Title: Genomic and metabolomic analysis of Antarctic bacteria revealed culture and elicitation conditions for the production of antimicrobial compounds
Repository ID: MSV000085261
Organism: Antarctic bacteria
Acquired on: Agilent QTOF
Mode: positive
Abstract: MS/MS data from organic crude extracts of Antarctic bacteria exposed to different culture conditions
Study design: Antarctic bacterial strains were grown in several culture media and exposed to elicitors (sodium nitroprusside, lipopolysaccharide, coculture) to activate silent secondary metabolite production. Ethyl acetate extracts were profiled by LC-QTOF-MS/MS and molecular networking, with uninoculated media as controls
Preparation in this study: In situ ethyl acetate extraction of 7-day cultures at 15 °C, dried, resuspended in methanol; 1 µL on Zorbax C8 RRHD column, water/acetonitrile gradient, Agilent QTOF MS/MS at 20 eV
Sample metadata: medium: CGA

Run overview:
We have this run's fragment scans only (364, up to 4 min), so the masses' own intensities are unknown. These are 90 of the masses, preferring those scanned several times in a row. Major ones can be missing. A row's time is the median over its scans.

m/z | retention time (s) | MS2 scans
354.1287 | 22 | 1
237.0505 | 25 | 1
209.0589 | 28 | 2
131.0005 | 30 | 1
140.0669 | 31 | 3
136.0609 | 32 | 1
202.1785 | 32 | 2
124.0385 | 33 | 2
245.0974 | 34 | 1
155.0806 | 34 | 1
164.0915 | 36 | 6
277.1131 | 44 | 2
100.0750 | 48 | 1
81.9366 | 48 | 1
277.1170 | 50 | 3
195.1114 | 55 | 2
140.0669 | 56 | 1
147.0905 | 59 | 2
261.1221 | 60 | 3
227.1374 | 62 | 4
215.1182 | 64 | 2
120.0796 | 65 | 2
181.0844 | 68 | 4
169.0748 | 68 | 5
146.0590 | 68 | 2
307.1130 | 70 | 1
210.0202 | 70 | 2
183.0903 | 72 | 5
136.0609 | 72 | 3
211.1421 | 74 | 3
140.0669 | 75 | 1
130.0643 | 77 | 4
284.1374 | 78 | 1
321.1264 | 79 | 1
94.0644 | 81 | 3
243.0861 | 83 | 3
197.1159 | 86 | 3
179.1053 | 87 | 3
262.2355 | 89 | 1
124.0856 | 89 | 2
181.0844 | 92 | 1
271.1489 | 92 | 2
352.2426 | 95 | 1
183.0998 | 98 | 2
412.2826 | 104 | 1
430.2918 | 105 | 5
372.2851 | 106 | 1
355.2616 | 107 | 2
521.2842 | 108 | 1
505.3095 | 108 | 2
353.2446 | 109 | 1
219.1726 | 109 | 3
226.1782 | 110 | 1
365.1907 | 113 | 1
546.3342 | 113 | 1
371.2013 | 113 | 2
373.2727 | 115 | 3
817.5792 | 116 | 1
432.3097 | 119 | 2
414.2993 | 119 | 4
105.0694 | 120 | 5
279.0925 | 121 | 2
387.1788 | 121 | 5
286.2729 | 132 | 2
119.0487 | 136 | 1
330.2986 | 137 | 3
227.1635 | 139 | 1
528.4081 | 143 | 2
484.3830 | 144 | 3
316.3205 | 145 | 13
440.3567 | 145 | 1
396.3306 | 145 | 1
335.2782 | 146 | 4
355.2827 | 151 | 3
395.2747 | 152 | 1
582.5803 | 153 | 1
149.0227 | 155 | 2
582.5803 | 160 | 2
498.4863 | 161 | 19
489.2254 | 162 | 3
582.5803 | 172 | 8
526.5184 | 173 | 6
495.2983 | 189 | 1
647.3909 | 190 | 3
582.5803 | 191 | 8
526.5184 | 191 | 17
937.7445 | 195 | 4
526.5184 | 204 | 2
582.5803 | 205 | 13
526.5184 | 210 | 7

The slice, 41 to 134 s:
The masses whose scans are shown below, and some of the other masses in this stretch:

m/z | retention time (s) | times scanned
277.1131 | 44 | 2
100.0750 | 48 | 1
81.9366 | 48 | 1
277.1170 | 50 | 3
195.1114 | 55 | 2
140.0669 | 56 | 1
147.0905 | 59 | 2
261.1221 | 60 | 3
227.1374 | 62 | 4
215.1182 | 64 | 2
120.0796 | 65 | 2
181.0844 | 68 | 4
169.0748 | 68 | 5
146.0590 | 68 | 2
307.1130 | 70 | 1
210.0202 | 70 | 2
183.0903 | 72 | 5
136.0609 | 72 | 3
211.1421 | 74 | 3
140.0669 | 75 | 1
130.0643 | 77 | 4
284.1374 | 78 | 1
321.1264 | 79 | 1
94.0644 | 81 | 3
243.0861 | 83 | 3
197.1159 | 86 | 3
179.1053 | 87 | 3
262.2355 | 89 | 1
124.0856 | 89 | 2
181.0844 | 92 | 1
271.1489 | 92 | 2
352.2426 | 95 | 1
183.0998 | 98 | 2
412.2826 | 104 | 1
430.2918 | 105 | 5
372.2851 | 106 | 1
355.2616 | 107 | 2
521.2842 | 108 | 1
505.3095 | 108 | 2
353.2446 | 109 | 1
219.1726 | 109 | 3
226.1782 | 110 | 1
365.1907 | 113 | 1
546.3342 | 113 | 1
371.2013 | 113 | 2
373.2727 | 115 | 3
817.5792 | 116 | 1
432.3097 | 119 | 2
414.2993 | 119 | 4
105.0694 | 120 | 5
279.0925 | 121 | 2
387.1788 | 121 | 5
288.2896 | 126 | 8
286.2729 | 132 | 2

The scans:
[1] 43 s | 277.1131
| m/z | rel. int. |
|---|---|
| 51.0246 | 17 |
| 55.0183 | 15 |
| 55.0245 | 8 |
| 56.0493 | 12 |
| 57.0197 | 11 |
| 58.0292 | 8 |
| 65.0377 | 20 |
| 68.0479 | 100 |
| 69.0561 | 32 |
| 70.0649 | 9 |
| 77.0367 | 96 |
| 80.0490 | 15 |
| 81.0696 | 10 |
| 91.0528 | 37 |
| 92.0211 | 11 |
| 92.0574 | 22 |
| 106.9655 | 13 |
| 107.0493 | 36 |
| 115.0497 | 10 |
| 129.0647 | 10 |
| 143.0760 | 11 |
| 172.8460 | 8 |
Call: Small ions: 70.0649 C4H8N+, 58.0292 C2H4NO+, 56.0493 C3H6N+, 55.0183 C3H3O+. Tentative formulas, best first: C9H17N4O6+ 0.10.

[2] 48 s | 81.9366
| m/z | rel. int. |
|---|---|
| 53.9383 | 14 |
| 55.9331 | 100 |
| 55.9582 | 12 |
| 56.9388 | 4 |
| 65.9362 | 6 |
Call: Reads as inorganic or metal-containing ion.

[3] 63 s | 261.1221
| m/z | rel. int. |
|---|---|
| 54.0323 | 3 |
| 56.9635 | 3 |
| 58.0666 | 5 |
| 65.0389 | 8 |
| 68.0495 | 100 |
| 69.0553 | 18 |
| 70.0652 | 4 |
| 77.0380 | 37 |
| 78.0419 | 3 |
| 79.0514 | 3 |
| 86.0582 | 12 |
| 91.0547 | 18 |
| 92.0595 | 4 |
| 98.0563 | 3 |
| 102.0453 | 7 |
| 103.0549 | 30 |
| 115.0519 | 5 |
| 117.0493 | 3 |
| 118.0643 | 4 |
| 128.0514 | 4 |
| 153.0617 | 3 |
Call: C14H17N2O3+; most likely C14H16N2O3 as [M+H]+. No structure assigned.
Structure candidates for C14H16N2O3 [M+H]+, most likely first: 0.33 cyclo(Phe-4-Hyp), O=C1C(Cc2ccccc2)N=C(O)C2CC(O)CN12; 0.07 cyclo(-L-Phe-D-6-Hyp), O=C1C(Cc2ccccc2)N=C(O)C2(O)CCCN12; 0.06 CC12CCC(=O)N1C(Cc1ccccc1)C(=O)N2O; 0.05 O=C1NC(Cc2ccccc2)C(=O)N2CCC(O)C12; 0.49 not listed
Assigned peaks: 65.0389 C5H5+; 68.0495 C4H6N+; 70.0652 C4H8N+; 77.0380 C6H5+; 86.0582 C4H8NO+; 91.0547 C7H7+; 103.0549 C8H7+

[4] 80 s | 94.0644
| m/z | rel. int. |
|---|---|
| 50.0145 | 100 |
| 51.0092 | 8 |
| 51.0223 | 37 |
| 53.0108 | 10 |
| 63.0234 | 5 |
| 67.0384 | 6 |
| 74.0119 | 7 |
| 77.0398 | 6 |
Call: The ion is C6H8N+.
Assigned peaks: 51.0223 C4H3+ (loss of C2H5N); 63.0234 C5H3+ (loss of CH5N); 77.0398 C6H5+ (loss of NH3)

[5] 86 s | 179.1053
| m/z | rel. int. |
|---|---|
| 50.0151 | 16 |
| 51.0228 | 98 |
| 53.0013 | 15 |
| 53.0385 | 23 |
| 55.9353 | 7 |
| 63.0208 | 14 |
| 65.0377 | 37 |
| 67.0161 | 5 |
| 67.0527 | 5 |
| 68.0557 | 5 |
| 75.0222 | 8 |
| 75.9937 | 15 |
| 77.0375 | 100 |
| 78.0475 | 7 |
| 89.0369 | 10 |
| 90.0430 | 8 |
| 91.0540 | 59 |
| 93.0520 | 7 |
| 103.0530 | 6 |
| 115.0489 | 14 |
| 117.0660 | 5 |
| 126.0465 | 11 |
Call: The ion is C11H15O2+.
Assigned peaks: 51.0228 C4H3+; 53.0013 C3HO+; 53.0385 C4H5+; 65.0377 C5H5+; 67.0161 C4H3O+; 67.0527 C5H7+; 77.0375 C6H5+; 89.0369 C7H5+ (loss of C4H10O2); 91.0540 C7H7+ (loss of C4H8O2); 103.0530 C8H7+ (loss of C3H8O2)

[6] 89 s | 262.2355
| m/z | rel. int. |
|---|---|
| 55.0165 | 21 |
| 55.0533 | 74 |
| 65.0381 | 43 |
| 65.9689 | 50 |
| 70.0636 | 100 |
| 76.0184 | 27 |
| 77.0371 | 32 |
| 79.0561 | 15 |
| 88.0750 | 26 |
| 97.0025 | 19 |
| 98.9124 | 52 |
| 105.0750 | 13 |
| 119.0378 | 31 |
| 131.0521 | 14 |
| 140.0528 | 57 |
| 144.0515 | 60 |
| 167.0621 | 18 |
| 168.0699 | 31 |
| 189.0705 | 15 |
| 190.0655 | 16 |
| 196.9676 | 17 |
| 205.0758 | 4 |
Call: The ion is C14H32NO3+. A better scan would help confirm this. Much of the strong signal is not assigned to this ion.

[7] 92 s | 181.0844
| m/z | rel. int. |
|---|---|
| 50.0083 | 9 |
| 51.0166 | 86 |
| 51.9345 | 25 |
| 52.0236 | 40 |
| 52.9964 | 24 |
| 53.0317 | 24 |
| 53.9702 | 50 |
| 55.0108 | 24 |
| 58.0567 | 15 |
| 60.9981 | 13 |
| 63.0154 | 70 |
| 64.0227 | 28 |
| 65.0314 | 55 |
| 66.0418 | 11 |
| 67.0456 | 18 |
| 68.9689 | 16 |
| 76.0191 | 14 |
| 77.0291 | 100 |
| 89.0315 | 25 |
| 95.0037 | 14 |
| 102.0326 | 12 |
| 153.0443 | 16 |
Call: Ion formula probably C10H13O3+. Much of the strong signal is not assigned to this ion.

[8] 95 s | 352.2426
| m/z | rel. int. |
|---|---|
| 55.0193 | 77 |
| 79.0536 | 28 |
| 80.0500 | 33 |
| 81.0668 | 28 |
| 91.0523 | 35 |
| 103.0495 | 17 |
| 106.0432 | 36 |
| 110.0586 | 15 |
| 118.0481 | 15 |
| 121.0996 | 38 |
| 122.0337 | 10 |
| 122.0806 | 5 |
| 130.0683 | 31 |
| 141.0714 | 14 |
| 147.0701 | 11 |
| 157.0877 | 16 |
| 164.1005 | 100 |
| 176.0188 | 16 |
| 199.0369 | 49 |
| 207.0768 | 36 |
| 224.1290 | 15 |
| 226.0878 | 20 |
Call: Small ions: 122.0806 C4H12NO3+, 118.0481 C4H8NO3+, 80.0500 C5H6N+, 55.0193 C3H3O+.

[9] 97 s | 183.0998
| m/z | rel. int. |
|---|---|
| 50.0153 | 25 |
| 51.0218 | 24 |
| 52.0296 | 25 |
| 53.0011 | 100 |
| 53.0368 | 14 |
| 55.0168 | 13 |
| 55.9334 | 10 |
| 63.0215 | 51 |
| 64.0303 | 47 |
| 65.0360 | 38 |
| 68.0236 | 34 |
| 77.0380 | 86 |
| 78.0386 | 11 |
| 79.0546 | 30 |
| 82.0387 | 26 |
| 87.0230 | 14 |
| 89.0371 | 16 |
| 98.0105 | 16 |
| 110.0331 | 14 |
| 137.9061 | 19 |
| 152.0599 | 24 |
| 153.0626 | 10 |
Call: Ion formula probably C10H15O3+.
Assigned peaks: 51.0218 C4H3+; 53.0011 C3HO+; 53.0368 C4H5+; 55.0168 C3H3O+; 63.0215 C5H3+; 77.0380 C6H5+; 79.0546 C6H7+; 89.0371 C7H5+

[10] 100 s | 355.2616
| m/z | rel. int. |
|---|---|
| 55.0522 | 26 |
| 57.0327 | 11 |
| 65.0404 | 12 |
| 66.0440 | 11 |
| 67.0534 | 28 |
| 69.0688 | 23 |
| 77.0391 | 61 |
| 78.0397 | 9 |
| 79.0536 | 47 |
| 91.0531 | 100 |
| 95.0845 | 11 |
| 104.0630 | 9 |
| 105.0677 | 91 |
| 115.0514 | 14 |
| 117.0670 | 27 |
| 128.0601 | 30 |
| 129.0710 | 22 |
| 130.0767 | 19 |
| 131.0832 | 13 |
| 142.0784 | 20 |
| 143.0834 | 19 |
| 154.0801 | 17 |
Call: Ion formula probably C24H35O2+. This ion alone may not settle the call.
Assigned peaks: 57.0327 C3H5O+; 67.0534 C5H7+; 69.0688 C5H9+; 77.0391 C6H5+; 79.0536 C6H7+; 91.0531 C7H7+; 95.0845 C7H11+; 129.0710 C10H9+

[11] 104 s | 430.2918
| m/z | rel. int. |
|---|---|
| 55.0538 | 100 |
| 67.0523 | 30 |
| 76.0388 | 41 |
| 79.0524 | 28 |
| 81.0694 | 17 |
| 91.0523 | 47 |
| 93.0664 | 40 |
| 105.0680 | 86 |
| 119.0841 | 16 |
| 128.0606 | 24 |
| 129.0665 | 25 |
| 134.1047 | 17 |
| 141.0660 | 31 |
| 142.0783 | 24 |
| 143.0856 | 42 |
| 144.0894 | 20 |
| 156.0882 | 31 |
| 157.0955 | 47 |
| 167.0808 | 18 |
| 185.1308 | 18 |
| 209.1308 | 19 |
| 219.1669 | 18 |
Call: Ion formula probably C26H40NO4+.
Assigned peaks: 55.0538 C4H7+; 76.0388 C2H6NO2+; 79.0524 C6H7+; 81.0694 C6H9+; 91.0523 C7H7+; 105.0680 C8H9+; 119.0841 C9H11+; 143.0856 C11H11+; 185.1308 C14H17+; 209.1308 C16H17+

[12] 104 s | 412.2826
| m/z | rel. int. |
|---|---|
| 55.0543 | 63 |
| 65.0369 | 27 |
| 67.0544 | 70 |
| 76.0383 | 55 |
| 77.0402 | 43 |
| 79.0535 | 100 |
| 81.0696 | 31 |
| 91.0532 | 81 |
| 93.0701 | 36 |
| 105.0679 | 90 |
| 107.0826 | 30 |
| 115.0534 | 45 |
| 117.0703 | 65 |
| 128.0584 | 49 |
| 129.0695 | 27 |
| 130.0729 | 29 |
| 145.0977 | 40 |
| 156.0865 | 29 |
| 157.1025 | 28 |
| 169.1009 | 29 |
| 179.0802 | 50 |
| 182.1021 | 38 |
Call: Ion formula probably C26H38NO3+. This ion alone may not settle the call.
Assigned peaks: 55.0543 C4H7+; 65.0369 C5H5+; 67.0544 C5H7+; 76.0383 C2H6NO2+; 79.0535 C6H7+; 81.0696 C6H9+; 91.0532 C7H7+; 93.0701 C7H9+; 105.0679 C8H9+; 115.0534 C9H7+; 117.0703 C9H9+; 129.0695 C10H9+; 169.1009 C13H13+

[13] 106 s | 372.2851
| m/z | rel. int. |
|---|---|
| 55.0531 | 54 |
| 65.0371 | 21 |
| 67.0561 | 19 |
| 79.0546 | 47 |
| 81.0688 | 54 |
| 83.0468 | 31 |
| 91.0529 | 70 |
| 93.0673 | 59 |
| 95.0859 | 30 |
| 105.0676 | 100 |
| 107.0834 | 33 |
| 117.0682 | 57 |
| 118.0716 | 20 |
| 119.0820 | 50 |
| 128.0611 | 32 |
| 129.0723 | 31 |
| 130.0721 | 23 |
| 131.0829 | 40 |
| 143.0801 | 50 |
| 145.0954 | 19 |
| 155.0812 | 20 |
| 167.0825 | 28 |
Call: Ion formula probably C24H38NO2+. This ion alone may not settle the call. Much of the strong signal is not assigned to this ion.

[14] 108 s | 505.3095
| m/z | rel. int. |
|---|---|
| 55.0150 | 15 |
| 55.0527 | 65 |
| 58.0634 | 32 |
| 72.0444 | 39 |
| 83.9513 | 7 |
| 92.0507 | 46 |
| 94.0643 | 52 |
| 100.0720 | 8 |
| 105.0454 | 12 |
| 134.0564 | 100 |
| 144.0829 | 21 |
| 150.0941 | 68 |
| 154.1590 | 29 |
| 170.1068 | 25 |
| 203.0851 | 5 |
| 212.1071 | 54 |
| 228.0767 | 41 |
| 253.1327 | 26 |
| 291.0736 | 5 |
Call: Ion formula probably C29H45O7+. A better scan would help confirm this. Much of the strong signal is not assigned to this ion.

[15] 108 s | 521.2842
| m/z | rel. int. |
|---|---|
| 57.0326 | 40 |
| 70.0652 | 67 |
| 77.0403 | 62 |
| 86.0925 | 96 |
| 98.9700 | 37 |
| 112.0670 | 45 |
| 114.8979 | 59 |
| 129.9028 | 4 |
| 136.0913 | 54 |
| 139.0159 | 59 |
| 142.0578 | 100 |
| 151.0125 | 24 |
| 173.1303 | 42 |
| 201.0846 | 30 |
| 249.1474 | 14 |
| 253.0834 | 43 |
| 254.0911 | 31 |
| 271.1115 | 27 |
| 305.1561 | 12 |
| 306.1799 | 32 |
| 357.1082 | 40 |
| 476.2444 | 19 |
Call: Small ions: 70.0652 C4H8N+, 57.0326 C3H5O+.

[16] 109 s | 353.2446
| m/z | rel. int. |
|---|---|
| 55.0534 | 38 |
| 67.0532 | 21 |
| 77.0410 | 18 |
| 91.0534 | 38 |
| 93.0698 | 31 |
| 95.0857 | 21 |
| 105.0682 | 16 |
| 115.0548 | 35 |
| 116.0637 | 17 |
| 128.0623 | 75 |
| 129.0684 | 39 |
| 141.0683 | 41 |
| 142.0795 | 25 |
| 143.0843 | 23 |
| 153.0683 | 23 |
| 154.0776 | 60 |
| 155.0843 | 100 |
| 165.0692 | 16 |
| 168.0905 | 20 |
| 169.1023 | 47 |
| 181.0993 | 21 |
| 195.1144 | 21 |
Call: Ion formula probably C24H33O2+.
Structure candidates for C24H32O2 [M+H]+, most likely first: 0.43 CC(C=CC1CC1(C)c1ccc2c(c1)C(C)(C)CCC2(C)C)=CC(=O)O; 0.07 CCC(=CC=CC(C)=CC(=O)O)c1ccc2c(c1)C(C(C)C)CCC2C; 0.05 CC(C=CCC1CCc2cc3c(cc21)C(C)(C)CCC3(C)C)=CC(=O)O; 0.04 CC(C=CCC1(c2ccc3c(c2)C(C)(C)CCC3(C)C)CC1)=CC(=O)O; 0.04 CC(C=CCC1CCc2c1ccc1c2C(C)(C)CCC1(C)C)=CC(=O)O; 0.37 not listed
Assigned peaks: 55.0534 C4H7+; 67.0532 C5H7+; 91.0534 C7H7+; 93.0698 C7H9+; 95.0857 C7H11+; 105.0682 C8H9+; 115.0548 C9H7+; 129.0684 C10H9+; 141.0683 C11H9+; 143.0843 C11H11+; 153.0683 C12H9+; 155.0843 C12H11+; 165.0692 C13H9+; 169.1023 C13H13+; 181.0993 C14H13+; 195.1144 C15H15+

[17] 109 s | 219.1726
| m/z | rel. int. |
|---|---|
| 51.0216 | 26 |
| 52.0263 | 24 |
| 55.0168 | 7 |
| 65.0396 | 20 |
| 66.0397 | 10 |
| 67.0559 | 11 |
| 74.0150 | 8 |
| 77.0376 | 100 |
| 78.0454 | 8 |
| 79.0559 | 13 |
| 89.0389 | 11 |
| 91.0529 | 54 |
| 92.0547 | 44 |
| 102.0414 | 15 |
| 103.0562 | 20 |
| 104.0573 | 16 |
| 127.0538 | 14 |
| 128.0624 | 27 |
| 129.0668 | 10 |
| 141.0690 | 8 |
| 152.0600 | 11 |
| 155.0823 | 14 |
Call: The ion is C15H23O+. A better scan would help confirm this.
Assigned peaks: 51.0216 C4H3+; 55.0168 C3H3O+; 65.0396 C5H5+; 77.0376 C6H5+; 89.0389 C7H5+; 91.0529 C7H7+

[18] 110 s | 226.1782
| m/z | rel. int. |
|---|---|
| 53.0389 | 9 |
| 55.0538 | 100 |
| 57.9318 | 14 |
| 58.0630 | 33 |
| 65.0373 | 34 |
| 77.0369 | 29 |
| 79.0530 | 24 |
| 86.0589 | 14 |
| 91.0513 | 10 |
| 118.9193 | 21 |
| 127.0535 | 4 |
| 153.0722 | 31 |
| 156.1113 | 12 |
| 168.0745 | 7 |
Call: Small ions: 86.0589 C4H8NO+, 55.0538 C4H7+, 53.0389 C4H5+.

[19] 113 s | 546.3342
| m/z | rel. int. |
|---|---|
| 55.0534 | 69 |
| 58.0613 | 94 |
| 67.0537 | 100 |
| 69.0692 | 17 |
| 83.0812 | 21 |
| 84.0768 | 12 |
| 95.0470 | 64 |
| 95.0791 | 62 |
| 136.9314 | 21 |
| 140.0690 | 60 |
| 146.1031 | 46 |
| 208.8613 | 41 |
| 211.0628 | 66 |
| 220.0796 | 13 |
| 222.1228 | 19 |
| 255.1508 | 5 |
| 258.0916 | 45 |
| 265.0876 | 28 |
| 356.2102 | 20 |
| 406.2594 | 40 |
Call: Small ions: 69.0692 C5H9+, 55.0534 C4H7+.

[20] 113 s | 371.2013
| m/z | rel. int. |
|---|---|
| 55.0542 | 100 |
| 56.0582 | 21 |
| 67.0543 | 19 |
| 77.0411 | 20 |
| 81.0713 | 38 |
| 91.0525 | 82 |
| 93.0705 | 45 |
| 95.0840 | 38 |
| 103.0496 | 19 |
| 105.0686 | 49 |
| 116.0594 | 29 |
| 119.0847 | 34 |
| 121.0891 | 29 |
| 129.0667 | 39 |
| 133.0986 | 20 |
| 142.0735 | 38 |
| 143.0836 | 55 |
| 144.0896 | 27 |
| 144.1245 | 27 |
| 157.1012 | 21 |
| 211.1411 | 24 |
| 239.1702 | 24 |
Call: Small ions: 157.1012 C12H13+, 93.0705 C7H9+, 67.0543 C5H7+, 55.0542 C4H7+.

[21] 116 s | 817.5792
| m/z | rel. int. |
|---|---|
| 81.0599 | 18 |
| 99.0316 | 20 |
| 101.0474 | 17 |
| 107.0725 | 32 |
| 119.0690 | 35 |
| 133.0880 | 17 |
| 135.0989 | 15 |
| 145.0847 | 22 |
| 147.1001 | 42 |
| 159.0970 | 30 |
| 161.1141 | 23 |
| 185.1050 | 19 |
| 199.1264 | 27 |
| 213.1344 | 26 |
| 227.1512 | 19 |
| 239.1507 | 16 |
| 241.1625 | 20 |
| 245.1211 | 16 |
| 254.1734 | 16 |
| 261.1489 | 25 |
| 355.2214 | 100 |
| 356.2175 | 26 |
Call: The ion is C48H81O10+. A better scan would help confirm this. Much of the strong signal is not assigned to this ion.

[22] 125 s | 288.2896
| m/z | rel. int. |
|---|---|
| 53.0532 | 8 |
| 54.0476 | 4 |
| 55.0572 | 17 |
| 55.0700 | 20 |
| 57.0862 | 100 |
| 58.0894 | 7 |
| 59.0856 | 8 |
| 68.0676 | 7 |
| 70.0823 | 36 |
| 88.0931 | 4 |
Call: The ion is C17H38NO2+. A better scan would help confirm this. Much of the strong signal is not assigned to this ion.

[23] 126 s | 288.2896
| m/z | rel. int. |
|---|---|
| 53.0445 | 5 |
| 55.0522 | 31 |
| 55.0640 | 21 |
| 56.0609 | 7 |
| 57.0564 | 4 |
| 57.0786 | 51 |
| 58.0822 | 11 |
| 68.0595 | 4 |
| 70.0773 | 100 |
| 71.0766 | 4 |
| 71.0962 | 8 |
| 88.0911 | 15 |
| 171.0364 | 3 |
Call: The ion is C17H38NO2+. A better scan would help confirm this. Much of the strong signal is not assigned to this ion.

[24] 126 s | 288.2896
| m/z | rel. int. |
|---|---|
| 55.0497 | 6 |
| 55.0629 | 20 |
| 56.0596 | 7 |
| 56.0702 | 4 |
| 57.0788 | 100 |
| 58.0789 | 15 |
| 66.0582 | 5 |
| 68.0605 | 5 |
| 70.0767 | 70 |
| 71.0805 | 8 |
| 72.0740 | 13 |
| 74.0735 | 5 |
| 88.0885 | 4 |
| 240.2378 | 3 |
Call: Ion formula probably C17H38NO2+. A better scan would help confirm this. Much of the strong signal is not assigned to this ion.

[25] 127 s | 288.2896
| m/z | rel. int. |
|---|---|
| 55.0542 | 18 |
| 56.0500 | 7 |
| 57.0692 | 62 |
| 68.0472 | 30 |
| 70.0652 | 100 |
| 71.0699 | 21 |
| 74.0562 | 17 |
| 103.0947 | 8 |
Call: Ion formula probably C17H38NO2+.
Structure candidates for C17H34O2 [M+NH4]+, most likely first: 0.09 Isopropyl myristate, CCCCCCCCCCCCCC(=O)OC(C)C; 0.03 Ethyl pentadecanoate, CCCCCCCCCCCCCCC(=O)OCC; 0.88 not listed
Assigned peaks: 55.0542 C4H7+; 56.0500 C3H6N+; 57.0692 C4H9+; 70.0652 C4H8N+

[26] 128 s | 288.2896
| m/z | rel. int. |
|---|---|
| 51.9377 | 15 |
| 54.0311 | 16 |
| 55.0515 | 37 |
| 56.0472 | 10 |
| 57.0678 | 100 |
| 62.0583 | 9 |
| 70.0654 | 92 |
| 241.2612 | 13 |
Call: The ion is C17H38NO2+. A better scan would help confirm this. Much of the strong signal is not assigned to this ion.

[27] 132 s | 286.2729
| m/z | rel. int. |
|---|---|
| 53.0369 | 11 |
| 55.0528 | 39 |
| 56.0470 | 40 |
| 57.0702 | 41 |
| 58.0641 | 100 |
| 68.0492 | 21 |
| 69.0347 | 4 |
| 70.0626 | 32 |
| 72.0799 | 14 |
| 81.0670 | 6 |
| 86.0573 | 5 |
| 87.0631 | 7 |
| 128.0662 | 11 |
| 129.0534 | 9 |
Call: The ion is C17H36NO2+.
Assigned peaks: 53.0369 C4H5+; 55.0528 C4H7+; 57.0702 C4H9+; 58.0641 C3H8N+; 68.0492 C4H6N+; 72.0799 C4H10N+

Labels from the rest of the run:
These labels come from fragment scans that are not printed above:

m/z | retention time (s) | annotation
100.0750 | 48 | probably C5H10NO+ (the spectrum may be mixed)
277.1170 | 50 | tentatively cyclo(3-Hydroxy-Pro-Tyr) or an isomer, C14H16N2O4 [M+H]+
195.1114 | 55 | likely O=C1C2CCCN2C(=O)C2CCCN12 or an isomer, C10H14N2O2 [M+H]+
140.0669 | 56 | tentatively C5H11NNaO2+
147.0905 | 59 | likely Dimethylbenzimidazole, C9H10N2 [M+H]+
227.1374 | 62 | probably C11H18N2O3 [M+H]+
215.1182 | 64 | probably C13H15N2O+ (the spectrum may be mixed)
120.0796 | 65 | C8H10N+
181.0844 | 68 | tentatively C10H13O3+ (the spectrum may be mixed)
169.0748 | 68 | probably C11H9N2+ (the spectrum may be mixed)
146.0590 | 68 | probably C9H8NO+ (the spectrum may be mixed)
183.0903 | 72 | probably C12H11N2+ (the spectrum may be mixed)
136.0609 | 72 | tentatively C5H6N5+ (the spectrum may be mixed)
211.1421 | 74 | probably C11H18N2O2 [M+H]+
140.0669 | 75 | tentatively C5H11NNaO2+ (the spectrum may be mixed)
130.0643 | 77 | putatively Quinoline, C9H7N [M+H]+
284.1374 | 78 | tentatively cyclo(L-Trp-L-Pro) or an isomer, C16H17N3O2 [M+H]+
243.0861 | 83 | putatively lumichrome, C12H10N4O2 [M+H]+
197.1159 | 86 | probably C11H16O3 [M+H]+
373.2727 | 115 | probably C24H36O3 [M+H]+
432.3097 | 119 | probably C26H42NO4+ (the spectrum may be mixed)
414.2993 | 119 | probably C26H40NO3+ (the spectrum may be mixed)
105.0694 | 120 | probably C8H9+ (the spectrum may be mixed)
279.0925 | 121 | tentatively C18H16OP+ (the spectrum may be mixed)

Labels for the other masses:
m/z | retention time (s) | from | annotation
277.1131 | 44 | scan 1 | unassigned
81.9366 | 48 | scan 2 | probably an inorganic or metal-containing ion
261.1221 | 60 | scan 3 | probably C14H16N2O3 [M+H]+
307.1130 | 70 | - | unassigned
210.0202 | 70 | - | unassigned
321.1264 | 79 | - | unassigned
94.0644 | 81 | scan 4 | C6H8N+
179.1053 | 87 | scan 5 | C11H15O2+
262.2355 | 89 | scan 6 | probably C14H32NO3+ (the spectrum may be mixed)
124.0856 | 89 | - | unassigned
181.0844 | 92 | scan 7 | tentatively C10H13O3+ (the spectrum may be mixed)
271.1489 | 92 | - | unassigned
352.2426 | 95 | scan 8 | unassigned
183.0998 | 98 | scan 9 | tentatively C10H15O3+
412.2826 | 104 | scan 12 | tentatively C26H38NO3+
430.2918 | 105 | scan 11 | tentatively C26H40NO4+
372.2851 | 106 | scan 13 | tentatively C24H38NO2+ (the spectrum may be mixed)
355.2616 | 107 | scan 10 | tentatively C24H35O2+
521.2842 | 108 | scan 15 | unassigned
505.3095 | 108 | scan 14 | tentatively C29H45O7+ (the spectrum may be mixed)
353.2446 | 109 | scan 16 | tentatively C24H33O2+
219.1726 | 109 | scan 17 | probably C15H23O+
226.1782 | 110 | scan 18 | unassigned
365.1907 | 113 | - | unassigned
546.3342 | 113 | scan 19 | unassigned
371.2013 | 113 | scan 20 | unassigned
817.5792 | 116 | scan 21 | probably C48H81O10+ (the spectrum may be mixed)
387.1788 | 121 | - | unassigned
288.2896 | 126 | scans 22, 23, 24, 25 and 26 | probably C17H38NO2+ (the spectrum may be mixed)
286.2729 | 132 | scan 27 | C17H36NO2+